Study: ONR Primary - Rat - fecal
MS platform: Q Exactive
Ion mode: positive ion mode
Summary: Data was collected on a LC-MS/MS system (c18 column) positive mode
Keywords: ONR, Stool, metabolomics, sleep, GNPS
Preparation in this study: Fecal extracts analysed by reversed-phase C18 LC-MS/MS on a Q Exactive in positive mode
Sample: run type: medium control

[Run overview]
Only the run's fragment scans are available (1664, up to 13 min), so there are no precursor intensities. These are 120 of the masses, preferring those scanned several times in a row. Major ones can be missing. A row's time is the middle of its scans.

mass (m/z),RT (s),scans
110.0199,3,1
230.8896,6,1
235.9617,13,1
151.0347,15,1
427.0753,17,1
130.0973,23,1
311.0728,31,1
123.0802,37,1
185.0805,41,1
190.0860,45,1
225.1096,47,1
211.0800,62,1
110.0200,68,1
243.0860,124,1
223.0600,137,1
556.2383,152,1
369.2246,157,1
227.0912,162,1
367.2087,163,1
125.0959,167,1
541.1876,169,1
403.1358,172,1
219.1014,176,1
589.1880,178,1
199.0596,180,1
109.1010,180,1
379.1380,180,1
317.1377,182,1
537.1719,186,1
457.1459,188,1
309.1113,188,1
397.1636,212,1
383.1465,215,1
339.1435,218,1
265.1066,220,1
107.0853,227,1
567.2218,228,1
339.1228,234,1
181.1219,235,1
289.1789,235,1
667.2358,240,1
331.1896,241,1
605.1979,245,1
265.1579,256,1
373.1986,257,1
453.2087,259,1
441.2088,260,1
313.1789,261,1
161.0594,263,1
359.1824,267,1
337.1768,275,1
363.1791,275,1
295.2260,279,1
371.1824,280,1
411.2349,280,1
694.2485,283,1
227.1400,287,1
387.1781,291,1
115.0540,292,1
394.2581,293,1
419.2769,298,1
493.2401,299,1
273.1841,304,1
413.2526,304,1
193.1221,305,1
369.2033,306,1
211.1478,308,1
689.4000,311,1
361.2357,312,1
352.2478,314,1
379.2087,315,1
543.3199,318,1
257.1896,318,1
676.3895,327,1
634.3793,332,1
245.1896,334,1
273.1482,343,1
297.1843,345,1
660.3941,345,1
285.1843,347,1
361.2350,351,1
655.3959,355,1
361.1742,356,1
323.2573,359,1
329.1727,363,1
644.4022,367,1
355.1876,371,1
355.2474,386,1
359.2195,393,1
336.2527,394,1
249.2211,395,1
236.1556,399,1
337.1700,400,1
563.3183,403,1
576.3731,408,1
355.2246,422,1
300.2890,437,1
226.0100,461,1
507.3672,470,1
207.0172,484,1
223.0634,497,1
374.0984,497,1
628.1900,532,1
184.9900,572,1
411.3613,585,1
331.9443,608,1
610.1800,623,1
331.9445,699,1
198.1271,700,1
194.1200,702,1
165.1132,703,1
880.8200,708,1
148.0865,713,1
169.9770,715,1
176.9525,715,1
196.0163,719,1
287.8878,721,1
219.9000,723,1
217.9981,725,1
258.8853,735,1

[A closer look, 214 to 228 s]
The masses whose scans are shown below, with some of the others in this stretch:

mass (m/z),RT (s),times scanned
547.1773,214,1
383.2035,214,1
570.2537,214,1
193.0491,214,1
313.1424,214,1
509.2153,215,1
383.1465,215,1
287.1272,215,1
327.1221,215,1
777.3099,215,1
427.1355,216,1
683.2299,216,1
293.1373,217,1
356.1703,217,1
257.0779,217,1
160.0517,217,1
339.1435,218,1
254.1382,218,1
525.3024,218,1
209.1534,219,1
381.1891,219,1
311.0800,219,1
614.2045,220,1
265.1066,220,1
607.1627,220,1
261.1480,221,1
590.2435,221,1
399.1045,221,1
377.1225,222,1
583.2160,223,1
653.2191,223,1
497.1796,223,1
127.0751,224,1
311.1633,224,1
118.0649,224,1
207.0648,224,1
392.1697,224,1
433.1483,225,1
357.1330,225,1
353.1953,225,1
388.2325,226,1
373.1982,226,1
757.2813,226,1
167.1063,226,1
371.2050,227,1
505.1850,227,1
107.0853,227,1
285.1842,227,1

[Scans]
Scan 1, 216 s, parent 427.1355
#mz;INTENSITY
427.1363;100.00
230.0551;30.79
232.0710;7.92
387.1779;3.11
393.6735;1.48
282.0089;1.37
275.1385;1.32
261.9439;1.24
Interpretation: Likely formula C21H24O8 ([M+Na]+, ion C21H24NaO8+). A better scan would help confirm this. Confidence 0.85.
Annotated peaks:
  427.1363 = C21H24NaO8+ (precursor)
  232.0710 = C11H13NaO4+•
  230.0551 = C11H11NaO4+•
Structure candidates for C21H24O8 [M+Na]+, most likely first:
  COc1cc(C=CCO)ccc1OC(CO)C(=O)c1cc(OC)c(O)c(OC)c1 (in silico): 0.13
  Nitidanin, COc1cc(C2Oc3cc(C=CCO)cc(OC)c3OC2CO)cc(OC)c1O: 0.03
  other: 0.84

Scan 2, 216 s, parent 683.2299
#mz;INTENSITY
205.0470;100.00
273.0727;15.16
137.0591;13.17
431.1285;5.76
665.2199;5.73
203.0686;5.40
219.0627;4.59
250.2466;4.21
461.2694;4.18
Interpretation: Best ion formula, uncertain: C33H40NaO14+. Another ion of the same compound would help confirm this. Confidence 0.68.
Annotated peaks:
  665.2199 = C33H38NaO13+
  273.0727 = C13H14NaO5+
  219.0627 = C10H12NaO4+
  205.0470 = C9H10NaO4+
  203.0686 = C10H12NaO3+
  137.0591 = C8H9O2+

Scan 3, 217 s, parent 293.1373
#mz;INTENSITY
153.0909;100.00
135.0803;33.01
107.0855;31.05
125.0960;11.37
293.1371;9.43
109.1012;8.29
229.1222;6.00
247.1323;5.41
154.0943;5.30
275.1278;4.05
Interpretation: Composition C16H21O5+; not identified further. Confidence 1.00.
Annotated peaks:
  293.1371 = C16H21O5+ (precursor)
  275.1278 = C16H19O4+
  247.1323 = C15H19O3+
  229.1222 = C15H17O2+
  153.0909 = C9H13O2+
  135.0803 = C9H11O+
  125.0960 = C8H13O+
  109.1012 = C8H13+
  107.0855 = C8H11+

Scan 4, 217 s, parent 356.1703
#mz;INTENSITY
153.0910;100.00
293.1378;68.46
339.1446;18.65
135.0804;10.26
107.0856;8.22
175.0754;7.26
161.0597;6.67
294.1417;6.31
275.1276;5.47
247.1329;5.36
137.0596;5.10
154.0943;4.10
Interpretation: Likely formula C17H22O7 ([M+NH4]+, ion C17H26NO7+). Confidence 0.98.
Annotated peaks:
  339.1446 = C17H23O7+
  293.1378 = C16H21O5+
  275.1276 = C16H19O4+
  247.1329 = C15H19O3+
  175.0754 = C11H11O2+
  161.0597 = C10H9O2+
  153.0910 = C9H13O2+
  137.0596 = C8H9O2+
  135.0804 = C9H11O+
  107.0856 = C8H11+

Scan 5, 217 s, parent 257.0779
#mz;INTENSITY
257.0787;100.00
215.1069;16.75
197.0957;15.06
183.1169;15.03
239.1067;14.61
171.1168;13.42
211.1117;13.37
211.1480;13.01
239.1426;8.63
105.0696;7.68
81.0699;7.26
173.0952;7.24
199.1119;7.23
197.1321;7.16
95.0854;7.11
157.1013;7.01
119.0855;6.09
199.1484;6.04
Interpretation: Composition C13H14NaO4+; not identified further. Another ion of the same compound would help confirm this.

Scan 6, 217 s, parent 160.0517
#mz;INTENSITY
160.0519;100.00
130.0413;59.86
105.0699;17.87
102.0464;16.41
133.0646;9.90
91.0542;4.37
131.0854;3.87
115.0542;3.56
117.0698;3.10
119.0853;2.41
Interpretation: Precursor loses CH2O to 130.0413. Fragments with one fitting formula: 115.0542 C9H7+, 91.0542 C7H7+. No confident formula. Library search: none.

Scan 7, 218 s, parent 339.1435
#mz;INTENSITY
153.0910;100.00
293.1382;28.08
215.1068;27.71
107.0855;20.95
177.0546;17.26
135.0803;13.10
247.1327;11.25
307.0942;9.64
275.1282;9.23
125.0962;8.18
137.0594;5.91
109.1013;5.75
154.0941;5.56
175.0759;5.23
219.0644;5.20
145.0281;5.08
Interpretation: Elutes with scan 4, and together they fit one molecule, C17H22O7, as [M+NH4]+ there and [M+H]+ here. That would make the ion C17H23O7+.
Annotated peaks:
  293.1382 = C16H21O5+
  275.1282 = C16H19O4+
  247.1327 = C15H19O3+
  219.0644 = C12H11O4+
  215.1068 = C14H15O2+
  177.0546 = C10H9O3+
  175.0759 = C11H11O2+
  153.0910 = C9H13O2+
  145.0281 = C9H5O2+
  137.0594 = C8H9O2+
  135.0803 = C9H11O+
  125.0962 = C8H13O+
  109.1013 = C8H13+
  107.0855 = C8H11+

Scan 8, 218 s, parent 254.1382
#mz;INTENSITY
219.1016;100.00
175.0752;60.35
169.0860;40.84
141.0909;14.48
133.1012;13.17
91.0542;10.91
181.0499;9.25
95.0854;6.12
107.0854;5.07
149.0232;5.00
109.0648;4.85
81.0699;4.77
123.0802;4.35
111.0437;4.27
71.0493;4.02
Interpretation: Likely formula C13H16O4 ([M+NH4]+, ion C13H20NO4+). Confidence 0.93.
Annotated peaks:
  219.1016 = C13H15O3+
  181.0499 = C9H9O4+
  175.0752 = C11H11O2+
  169.0860 = C9H13O3+
  141.0909 = C8H13O2+
  133.1012 = C10H13+
  123.0802 = C8H11O+
  111.0437 = C6H7O2+
  109.0648 = C7H9O+
  107.0854 = C8H11+
  95.0854 = C7H11+
  91.0542 = C7H7+
  81.0699 = C6H9+
  71.0493 = C4H7O+

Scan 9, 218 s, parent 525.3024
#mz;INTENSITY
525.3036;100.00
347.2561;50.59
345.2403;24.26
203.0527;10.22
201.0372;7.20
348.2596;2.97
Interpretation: Likely formula C26H46O9 ([M+Na]+, ion C26H46NaO9+). Confidence 0.96.
Annotated peaks:
  525.3036 = C26H46NaO9+ (precursor)
  347.2561 = C20H36NaO3+
  345.2403 = C20H34NaO3+
  203.0527 = C6H12NaO6+
  201.0372 = C6H10NaO6+

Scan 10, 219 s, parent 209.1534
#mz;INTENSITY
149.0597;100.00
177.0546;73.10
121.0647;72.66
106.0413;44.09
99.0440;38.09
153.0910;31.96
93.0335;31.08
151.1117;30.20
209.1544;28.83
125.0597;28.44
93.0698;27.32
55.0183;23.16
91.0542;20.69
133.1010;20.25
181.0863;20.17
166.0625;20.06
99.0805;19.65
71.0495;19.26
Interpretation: Likely formula C13H20O2 ([M+H]+, ion C13H21O2+). Confidence 0.89.
Annotated peaks:
  209.1544 = C13H21O2+ (precursor)
  153.0910 = C9H13O2+
  151.1117 = C10H15O+
  133.1010 = C10H13+
  125.0597 = C7H9O2+
  121.0647 = C8H9O+
  106.0413 = C7H6O+•
  99.0805 = C6H11O+
  99.0440 = C5H7O2+
  93.0698 = C7H9+
  93.0335 = C6H5O+
  91.0542 = C7H7+
  71.0495 = C4H7O+
  55.0183 = C3H3O+

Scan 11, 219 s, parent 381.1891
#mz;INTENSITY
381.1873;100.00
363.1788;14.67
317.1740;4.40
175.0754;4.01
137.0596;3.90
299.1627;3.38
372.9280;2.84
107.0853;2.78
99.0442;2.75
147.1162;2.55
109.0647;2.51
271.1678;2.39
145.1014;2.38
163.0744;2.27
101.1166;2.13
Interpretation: Precursor loses H2O to 363.1788, CH2O2 + H2O to 317.1740. Fragments with one fitting formula: 145.1014 C11H13+, 109.0647 C7H9O+, 107.0853 C8H11+, 99.0442 C5H7O2+. Ranked ion formulas (unconfirmed): C19H26N4NaO3+ 0.11; C15H30ClN4O5+ 0.10. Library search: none.

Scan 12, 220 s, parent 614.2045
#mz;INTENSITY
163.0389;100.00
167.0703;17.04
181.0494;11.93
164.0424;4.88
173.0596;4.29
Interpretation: Likely formula C27H32O15 ([M+NH4]+, ion C27H36NO15+). Confidence 0.78.
Annotated peaks:
  181.0494 = C9H9O4+
  173.0596 = C11H9O2+
  167.0703 = C9H11O3+
  163.0389 = C9H7O3+

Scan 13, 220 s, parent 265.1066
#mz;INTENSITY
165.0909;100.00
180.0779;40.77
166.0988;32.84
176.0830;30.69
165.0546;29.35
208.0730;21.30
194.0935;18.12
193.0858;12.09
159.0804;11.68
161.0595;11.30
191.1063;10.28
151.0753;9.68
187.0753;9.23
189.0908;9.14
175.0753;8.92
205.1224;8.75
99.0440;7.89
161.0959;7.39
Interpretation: Composition C14H17O5+; not identified further. Confidence 0.93.
Annotated peaks:
  208.0730 = C11H12O4+•
  194.0935 = C11H14O3+•
  193.0858 = C11H13O3+
  191.1063 = C12H15O2+
  189.0908 = C12H13O2+
  187.0753 = C12H11O2+
  180.0779 = C10H12O3+•
  176.0830 = C11H12O2+•
  175.0753 = C11H11O2+
  166.0988 = C10H14O2+•
  165.0909 = C10H13O2+
  165.0546 = C9H9O3+
  161.0959 = C11H13O+
  161.0595 = C10H9O2+
  159.0804 = C11H11O+
  151.0753 = C9H11O2+
  99.0440 = C5H7O2+

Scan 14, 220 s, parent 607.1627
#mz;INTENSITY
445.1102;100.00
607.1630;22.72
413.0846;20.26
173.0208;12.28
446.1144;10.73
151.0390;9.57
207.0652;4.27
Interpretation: Likely formula C26H32O15 ([M+Na]+, ion C26H32NaO15+). Confidence 1.00.
Annotated peaks:
  607.1630 = C26H32NaO15+ (precursor)
  445.1102 = C20H22NaO10+
  413.0846 = C19H18NaO9+
  207.0652 = C11H11O4+
  173.0208 = C8H6NaO3+
  151.0390 = C8H7O3+
Structure candidates for C26H32O15 [M+Na]+, most likely first:
  COC(=O)C1=COC(OC2OC(CO)C(O)C(O)C2O)C2C(CO)C(O)C(OC(=O)C=Cc3ccc(O)c(O)c3)C12: 0.06
  COC(=O)C1=COC(OC2OC(OC)C(O)C(O)C2O)C2C(CO)C(O)C(OC(=O)C=Cc3ccc(O)c(O)c3)C12: 0.05
  other: 0.89

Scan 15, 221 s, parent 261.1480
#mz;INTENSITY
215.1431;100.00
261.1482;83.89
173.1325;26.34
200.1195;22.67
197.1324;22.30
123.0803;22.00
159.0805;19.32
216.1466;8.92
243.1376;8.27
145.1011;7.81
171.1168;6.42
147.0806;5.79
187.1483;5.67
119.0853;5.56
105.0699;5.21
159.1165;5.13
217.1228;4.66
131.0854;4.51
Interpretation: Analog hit: Terrecyclic Acid | C=C1C(=O)CC2C3CCC(C(=O)O)C12CC3(C)C | [M+H]+ | delta +12.0000 | +C. So [M+H]+ of C16H20O3. The scaffold is a hypothesis.
Annotated peaks:
  261.1482 = C16H21O3+ (precursor)
  243.1376 = C16H19O2+
  215.1431 = C15H19O+
  197.1324 = C15H17+
  187.1483 = C14H19+
  173.1325 = C13H17+
  171.1168 = C13H15+
  159.1165 = C12H15+
  159.0805 = C11H11O+
  147.0806 = C10H11O+
  145.1011 = C11H13+
  131.0854 = C10H11+
  123.0803 = C8H11O+
  119.0853 = C9H11+
  105.0699 = C8H9+

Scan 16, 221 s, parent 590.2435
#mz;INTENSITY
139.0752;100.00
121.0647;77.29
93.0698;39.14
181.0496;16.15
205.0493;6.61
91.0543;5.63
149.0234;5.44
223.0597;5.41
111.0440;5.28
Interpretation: Likely formula C26H36O14 ([M+NH4]+, ion C26H40NO14+). Confidence 0.99.
Annotated peaks:
  223.0597 = C11H11O5+
  205.0493 = C11H9O4+
  181.0496 = C9H9O4+
  149.0234 = C8H5O3+
  139.0752 = C8H11O2+
  121.0647 = C8H9O+
  111.0440 = C6H7O2+
  93.0698 = C7H9+
  91.0543 = C7H7+

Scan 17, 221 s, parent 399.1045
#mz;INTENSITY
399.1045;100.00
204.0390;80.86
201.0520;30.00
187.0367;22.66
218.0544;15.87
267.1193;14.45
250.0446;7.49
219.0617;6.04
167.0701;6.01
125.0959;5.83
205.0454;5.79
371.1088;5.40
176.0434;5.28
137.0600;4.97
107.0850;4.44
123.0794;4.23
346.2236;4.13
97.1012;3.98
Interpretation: Likely formula C19H20O8 ([M+Na]+, ion C19H20NaO8+). Confidence 0.82.
Annotated peaks:
  399.1045 = C19H20NaO8+ (precursor)
  371.1088 = C18H20NaO7+
  218.0544 = C10H11NaO4+•
  204.0390 = C9H9NaO4+•
  201.0520 = C10H10NaO3+
  187.0367 = C9H8NaO3+
  167.0701 = C9H11O3+
  137.0600 = C8H9O2+
  125.0959 = C8H13O+
  123.0794 = C8H11O+
  107.0850 = C8H11+
  97.1012 = C7H13+
Structure candidates for C19H20O8 [M+Na]+, most likely first:
  COc1cc(C(=O)C(CO)Oc2c(OC)cc(C=O)cc2OC)ccc1O (in silico): 0.09
  COc1cc(C(=O)COc2c(OC)cc(C=O)cc2OC)cc(OC)c1O (in silico): 0.08
  COC1=CC(=O)C(CCCCCC2=C(O)C(=O)C(OC)=CC2=O)=C(O)C1=O: 0.03
  other: 0.80

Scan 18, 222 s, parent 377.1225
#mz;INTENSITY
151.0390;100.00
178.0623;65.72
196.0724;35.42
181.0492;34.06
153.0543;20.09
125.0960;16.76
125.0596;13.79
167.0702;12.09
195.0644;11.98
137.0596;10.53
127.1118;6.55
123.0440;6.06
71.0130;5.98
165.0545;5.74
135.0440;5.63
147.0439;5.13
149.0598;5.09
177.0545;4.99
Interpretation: Appears at about the same time as scan 17, and together they fit one molecule, C19H20O8, as [M+Na]+ there and [M+H]+ here. That would make the ion C19H21O8+.
Annotated peaks:
  196.0724 = C10H12O4+•
  195.0644 = C10H11O4+
  181.0492 = C9H9O4+
  178.0623 = C10H10O3+•
  177.0545 = C10H9O3+
  167.0702 = C9H11O3+
  165.0545 = C9H9O3+
  153.0543 = C8H9O3+
  151.0390 = C8H7O3+
  149.0598 = C9H9O2+
  147.0439 = C9H7O2+
  137.0596 = C8H9O2+
  135.0440 = C8H7O2+
  127.1118 = C8H15O+
  125.0960 = C8H13O+
  125.0596 = C7H9O2+
  123.0440 = C7H7O2+
  71.0130 = C3H3O2+

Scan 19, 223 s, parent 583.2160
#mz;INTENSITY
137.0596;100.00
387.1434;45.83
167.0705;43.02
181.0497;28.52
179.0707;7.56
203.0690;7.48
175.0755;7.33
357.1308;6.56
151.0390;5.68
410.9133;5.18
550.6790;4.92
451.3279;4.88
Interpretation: Composition C31H35O11+; not identified further. Confidence 0.97. Class: Furanoid lignans.
Annotated peaks:
  387.1434 = C21H23O7+
  181.0497 = C9H9O4+
  179.0707 = C10H11O3+
  175.0755 = C11H11O2+
  167.0705 = C9H11O3+
  151.0390 = C8H7O3+
  137.0596 = C8H9O2+

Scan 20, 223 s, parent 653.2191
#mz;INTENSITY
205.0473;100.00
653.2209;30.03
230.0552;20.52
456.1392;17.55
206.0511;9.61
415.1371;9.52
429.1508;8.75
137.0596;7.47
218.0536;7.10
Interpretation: Likely formula C32H38O13 ([M+Na]+, ion C32H38NaO13+). Confidence 0.97. Class: Furanoid lignans.
Annotated peaks:
  653.2209 = C32H38NaO13+ (precursor)
  456.1392 = C22H25NaO9+•
  429.1508 = C21H26NaO8+
  415.1371 = C20H24NaO8+
  230.0552 = C11H11NaO4+•
  205.0473 = C9H10NaO4+
  137.0596 = C8H9O2+

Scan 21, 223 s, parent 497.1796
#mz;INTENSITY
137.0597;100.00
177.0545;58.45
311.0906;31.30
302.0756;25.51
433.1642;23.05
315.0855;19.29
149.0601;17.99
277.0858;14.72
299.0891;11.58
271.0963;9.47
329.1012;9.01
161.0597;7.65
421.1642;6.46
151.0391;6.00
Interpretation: Likely formula C27H28O9 ([M+H]+, ion C27H29O9+). Confidence 0.89.
Annotated peaks:
  433.1642 = C26H25O6+
  421.1642 = C25H25O6+
  329.1012 = C18H17O6+
  315.0855 = C17H15O6+
  311.0906 = C18H15O5+
  277.0858 = C18H13O3+
  271.0963 = C16H15O4+
  177.0545 = C10H9O3+
  161.0597 = C10H9O2+
  151.0391 = C8H7O3+
  149.0601 = C9H9O2+
  137.0597 = C8H9O2+

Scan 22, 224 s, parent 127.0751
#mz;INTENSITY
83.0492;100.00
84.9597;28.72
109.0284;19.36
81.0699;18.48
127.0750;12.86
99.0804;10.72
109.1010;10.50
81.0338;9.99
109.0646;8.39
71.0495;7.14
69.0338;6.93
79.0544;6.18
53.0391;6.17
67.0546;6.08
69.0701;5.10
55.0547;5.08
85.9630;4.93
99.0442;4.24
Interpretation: Composition C7H11O2+; not identified further. Confidence 1.00.
Annotated peaks:
  127.0750 = C7H11O2+ (precursor)
  109.0646 = C7H9O+
  99.0804 = C6H11O+
  99.0442 = C5H7O2+
  83.0492 = C5H7O+
  81.0699 = C6H9+
  81.0338 = C5H5O+
  79.0544 = C6H7+
  71.0495 = C4H7O+
  69.0701 = C5H9+
  69.0338 = C4H5O+
  67.0546 = C5H7+
  55.0547 = C4H7+
  53.0391 = C4H5+
Structure candidates for C7H10O2 [M+H]+, most likely first:
  5-methyl-3-oxohex-4-enal, CC(C)=CC(=O)CC=O: 0.16
  ethenyl 3-methylbut-2-enoate, C=COC(=O)C=C(C)C: 0.08
  other: 0.76

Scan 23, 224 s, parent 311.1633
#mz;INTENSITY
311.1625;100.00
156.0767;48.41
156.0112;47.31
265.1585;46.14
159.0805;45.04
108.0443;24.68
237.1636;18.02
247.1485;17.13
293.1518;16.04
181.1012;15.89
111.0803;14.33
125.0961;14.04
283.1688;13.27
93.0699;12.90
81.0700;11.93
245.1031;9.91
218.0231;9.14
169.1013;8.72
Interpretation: Composition C20H23O3+; not identified further. Confidence 0.90.
Annotated peaks:
  311.1625 = C20H23O3+ (precursor)
  283.1688 = C19H23O2+
  265.1585 = C19H21O+
  247.1485 = C19H19+
  237.1636 = C18H21+
  181.1012 = C14H13+
  169.1013 = C13H13+
  159.0805 = C11H11O+
  125.0961 = C8H13O+
  111.0803 = C7H11O+
  93.0699 = C7H9+
  81.0700 = C6H9+

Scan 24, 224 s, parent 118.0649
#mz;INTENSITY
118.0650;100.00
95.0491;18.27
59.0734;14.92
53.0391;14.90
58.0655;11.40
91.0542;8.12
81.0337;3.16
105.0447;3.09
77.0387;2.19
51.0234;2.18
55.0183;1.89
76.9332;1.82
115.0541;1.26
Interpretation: Composition C8H8N+; not identified further.

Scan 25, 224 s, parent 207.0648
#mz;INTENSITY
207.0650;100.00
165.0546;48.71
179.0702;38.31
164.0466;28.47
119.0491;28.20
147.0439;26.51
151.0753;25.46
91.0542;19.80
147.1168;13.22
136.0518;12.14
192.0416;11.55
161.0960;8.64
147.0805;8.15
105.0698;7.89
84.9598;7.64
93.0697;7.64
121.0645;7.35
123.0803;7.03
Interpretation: Likely formula C11H10O4 ([M+H]+, ion C11H11O4+). Confidence 0.93.
Annotated peaks:
  207.0650 = C11H11O4+ (precursor)
  192.0416 = C10H8O4+•
  179.0702 = C10H11O3+
  165.0546 = C9H9O3+
  164.0466 = C9H8O3+•
  151.0753 = C9H11O2+
  147.0439 = C9H7O2+
  136.0518 = C8H8O2+•
  123.0803 = C8H11O+
  121.0645 = C8H9O+
  119.0491 = C8H7O+
  105.0698 = C8H9+
  93.0697 = C7H9+
  91.0542 = C7H7+

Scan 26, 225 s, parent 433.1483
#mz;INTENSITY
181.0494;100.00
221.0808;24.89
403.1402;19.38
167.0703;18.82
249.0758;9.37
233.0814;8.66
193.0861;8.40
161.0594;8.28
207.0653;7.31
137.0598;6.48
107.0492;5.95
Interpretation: Likely formula C22H24O9 ([M+H]+, ion C22H25O9+). Confidence 0.85.
Annotated peaks:
  249.0758 = C13H13O5+
  233.0814 = C13H13O4+
  221.0808 = C12H13O4+
  207.0653 = C11H11O4+
  193.0861 = C11H13O3+
  181.0494 = C9H9O4+
  167.0703 = C9H11O3+
  161.0594 = C10H9O2+
  137.0598 = C8H9O2+
  107.0492 = C7H7O+

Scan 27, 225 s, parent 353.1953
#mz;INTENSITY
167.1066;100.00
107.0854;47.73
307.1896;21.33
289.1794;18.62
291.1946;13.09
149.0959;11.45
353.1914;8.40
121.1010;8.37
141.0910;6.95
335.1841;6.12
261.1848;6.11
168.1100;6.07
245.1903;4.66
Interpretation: Likely formula C19H28O6 ([M+H]+, ion C19H29O6+). Confidence 0.86.
Annotated peaks:
  335.1841 = C19H27O5+
  307.1896 = C18H27O4+
  291.1946 = C18H27O3+
  289.1794 = C18H25O3+
  261.1848 = C17H25O2+
  245.1903 = C17H25O+
  167.1066 = C10H15O2+
  149.0959 = C10H13O+
  141.0910 = C8H13O2+
  121.1010 = C9H13+
  107.0854 = C8H11+

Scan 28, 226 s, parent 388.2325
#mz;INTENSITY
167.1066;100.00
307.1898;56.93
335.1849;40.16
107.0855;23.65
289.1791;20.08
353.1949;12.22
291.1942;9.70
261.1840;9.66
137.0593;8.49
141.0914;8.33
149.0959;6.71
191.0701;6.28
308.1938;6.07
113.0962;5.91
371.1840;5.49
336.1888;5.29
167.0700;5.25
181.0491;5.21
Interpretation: Likely formula C19H30O7 ([M+NH4]+, ion C19H34NO7+). Confidence 0.74.
Annotated peaks:
  353.1949 = C19H29O6+
  335.1849 = C19H27O5+
  307.1898 = C18H27O4+
  289.1791 = C18H25O3+
  261.1840 = C17H25O2+
  191.0701 = C11H11O3+
  181.0491 = C9H9O4+
  167.1066 = C10H15O2+
  167.0700 = C9H11O3+
  149.0959 = C10H13O+
  141.0914 = C8H13O2+
  137.0593 = C8H9O2+
  113.0962 = C7H13O+
  107.0855 = C8H11+

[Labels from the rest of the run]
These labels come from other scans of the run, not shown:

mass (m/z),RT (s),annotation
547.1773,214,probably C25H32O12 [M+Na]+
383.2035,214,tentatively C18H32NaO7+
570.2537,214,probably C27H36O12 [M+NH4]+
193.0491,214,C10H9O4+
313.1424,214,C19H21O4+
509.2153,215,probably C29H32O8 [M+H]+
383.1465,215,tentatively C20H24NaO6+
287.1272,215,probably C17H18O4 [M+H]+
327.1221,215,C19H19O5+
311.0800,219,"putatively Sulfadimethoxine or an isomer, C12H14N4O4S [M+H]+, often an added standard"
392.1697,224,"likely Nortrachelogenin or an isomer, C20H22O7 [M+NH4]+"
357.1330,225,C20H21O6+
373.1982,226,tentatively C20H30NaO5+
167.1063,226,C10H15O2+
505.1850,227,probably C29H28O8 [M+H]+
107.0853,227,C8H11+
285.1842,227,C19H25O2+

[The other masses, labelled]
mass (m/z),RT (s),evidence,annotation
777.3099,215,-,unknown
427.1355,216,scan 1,probably C21H24O8 [M+Na]+
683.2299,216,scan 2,tentatively C33H40NaO14+
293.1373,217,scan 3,C16H21O5+
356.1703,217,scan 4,probably C17H22O7 [M+NH4]+
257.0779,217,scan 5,probably C13H14NaO4+
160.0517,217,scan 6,unknown
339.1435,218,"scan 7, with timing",probably [M+H]+ of the molecule that gives 356.1703 (C17H22O7)
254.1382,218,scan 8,probably C13H16O4 [M+NH4]+
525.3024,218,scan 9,probably C26H46O9 [M+Na]+
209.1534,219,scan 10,probably C13H20O2 [M+H]+
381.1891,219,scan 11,unknown
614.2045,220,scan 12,probably C27H32O15 [M+NH4]+
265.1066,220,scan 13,C14H17O5+
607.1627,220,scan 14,probably C26H32O15 [M+Na]+
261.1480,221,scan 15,probably C16H20O3 [M+H]+
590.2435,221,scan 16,probably C26H36O14 [M+NH4]+
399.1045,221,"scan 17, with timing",probably [M+Na]+ of the molecule that gives 377.1225 (C19H20O8)
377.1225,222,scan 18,probably C19H20O8 [M+H]+
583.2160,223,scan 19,C31H35O11+
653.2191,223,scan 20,probably C32H38O13 [M+Na]+
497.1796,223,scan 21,probably C27H28O9 [M+H]+
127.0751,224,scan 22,C7H11O2+
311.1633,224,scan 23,C20H23O3+
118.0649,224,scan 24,probably C8H8N+
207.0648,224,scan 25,probably C11H10O4 [M+H]+
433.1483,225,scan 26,probably C22H24O9 [M+H]+
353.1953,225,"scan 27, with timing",probably [M+H-H2O]+ of the molecule that gives 388.2325 (C19H30O7)
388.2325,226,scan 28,probably C19H30O7 [M+NH4]+
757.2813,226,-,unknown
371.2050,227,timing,probably [M+H]+ of the molecule that gives 388.2325 (C19H30O7)

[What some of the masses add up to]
- At 217 s, 2 masses probably come from one molecule, C17H22O7: 356.1703 [M+NH4]+ and 339.1435 [M+H]+.
- At 222 s, 2 masses probably come from one molecule, C19H20O8: 377.1225 [M+H]+ and 399.1045 [M+Na]+.
- At 226 s, 3 masses probably come from one molecule, C19H30O7: 388.2325 [M+NH4]+, 371.2050 [M+H]+ and 353.1953 [M+H-H2O]+.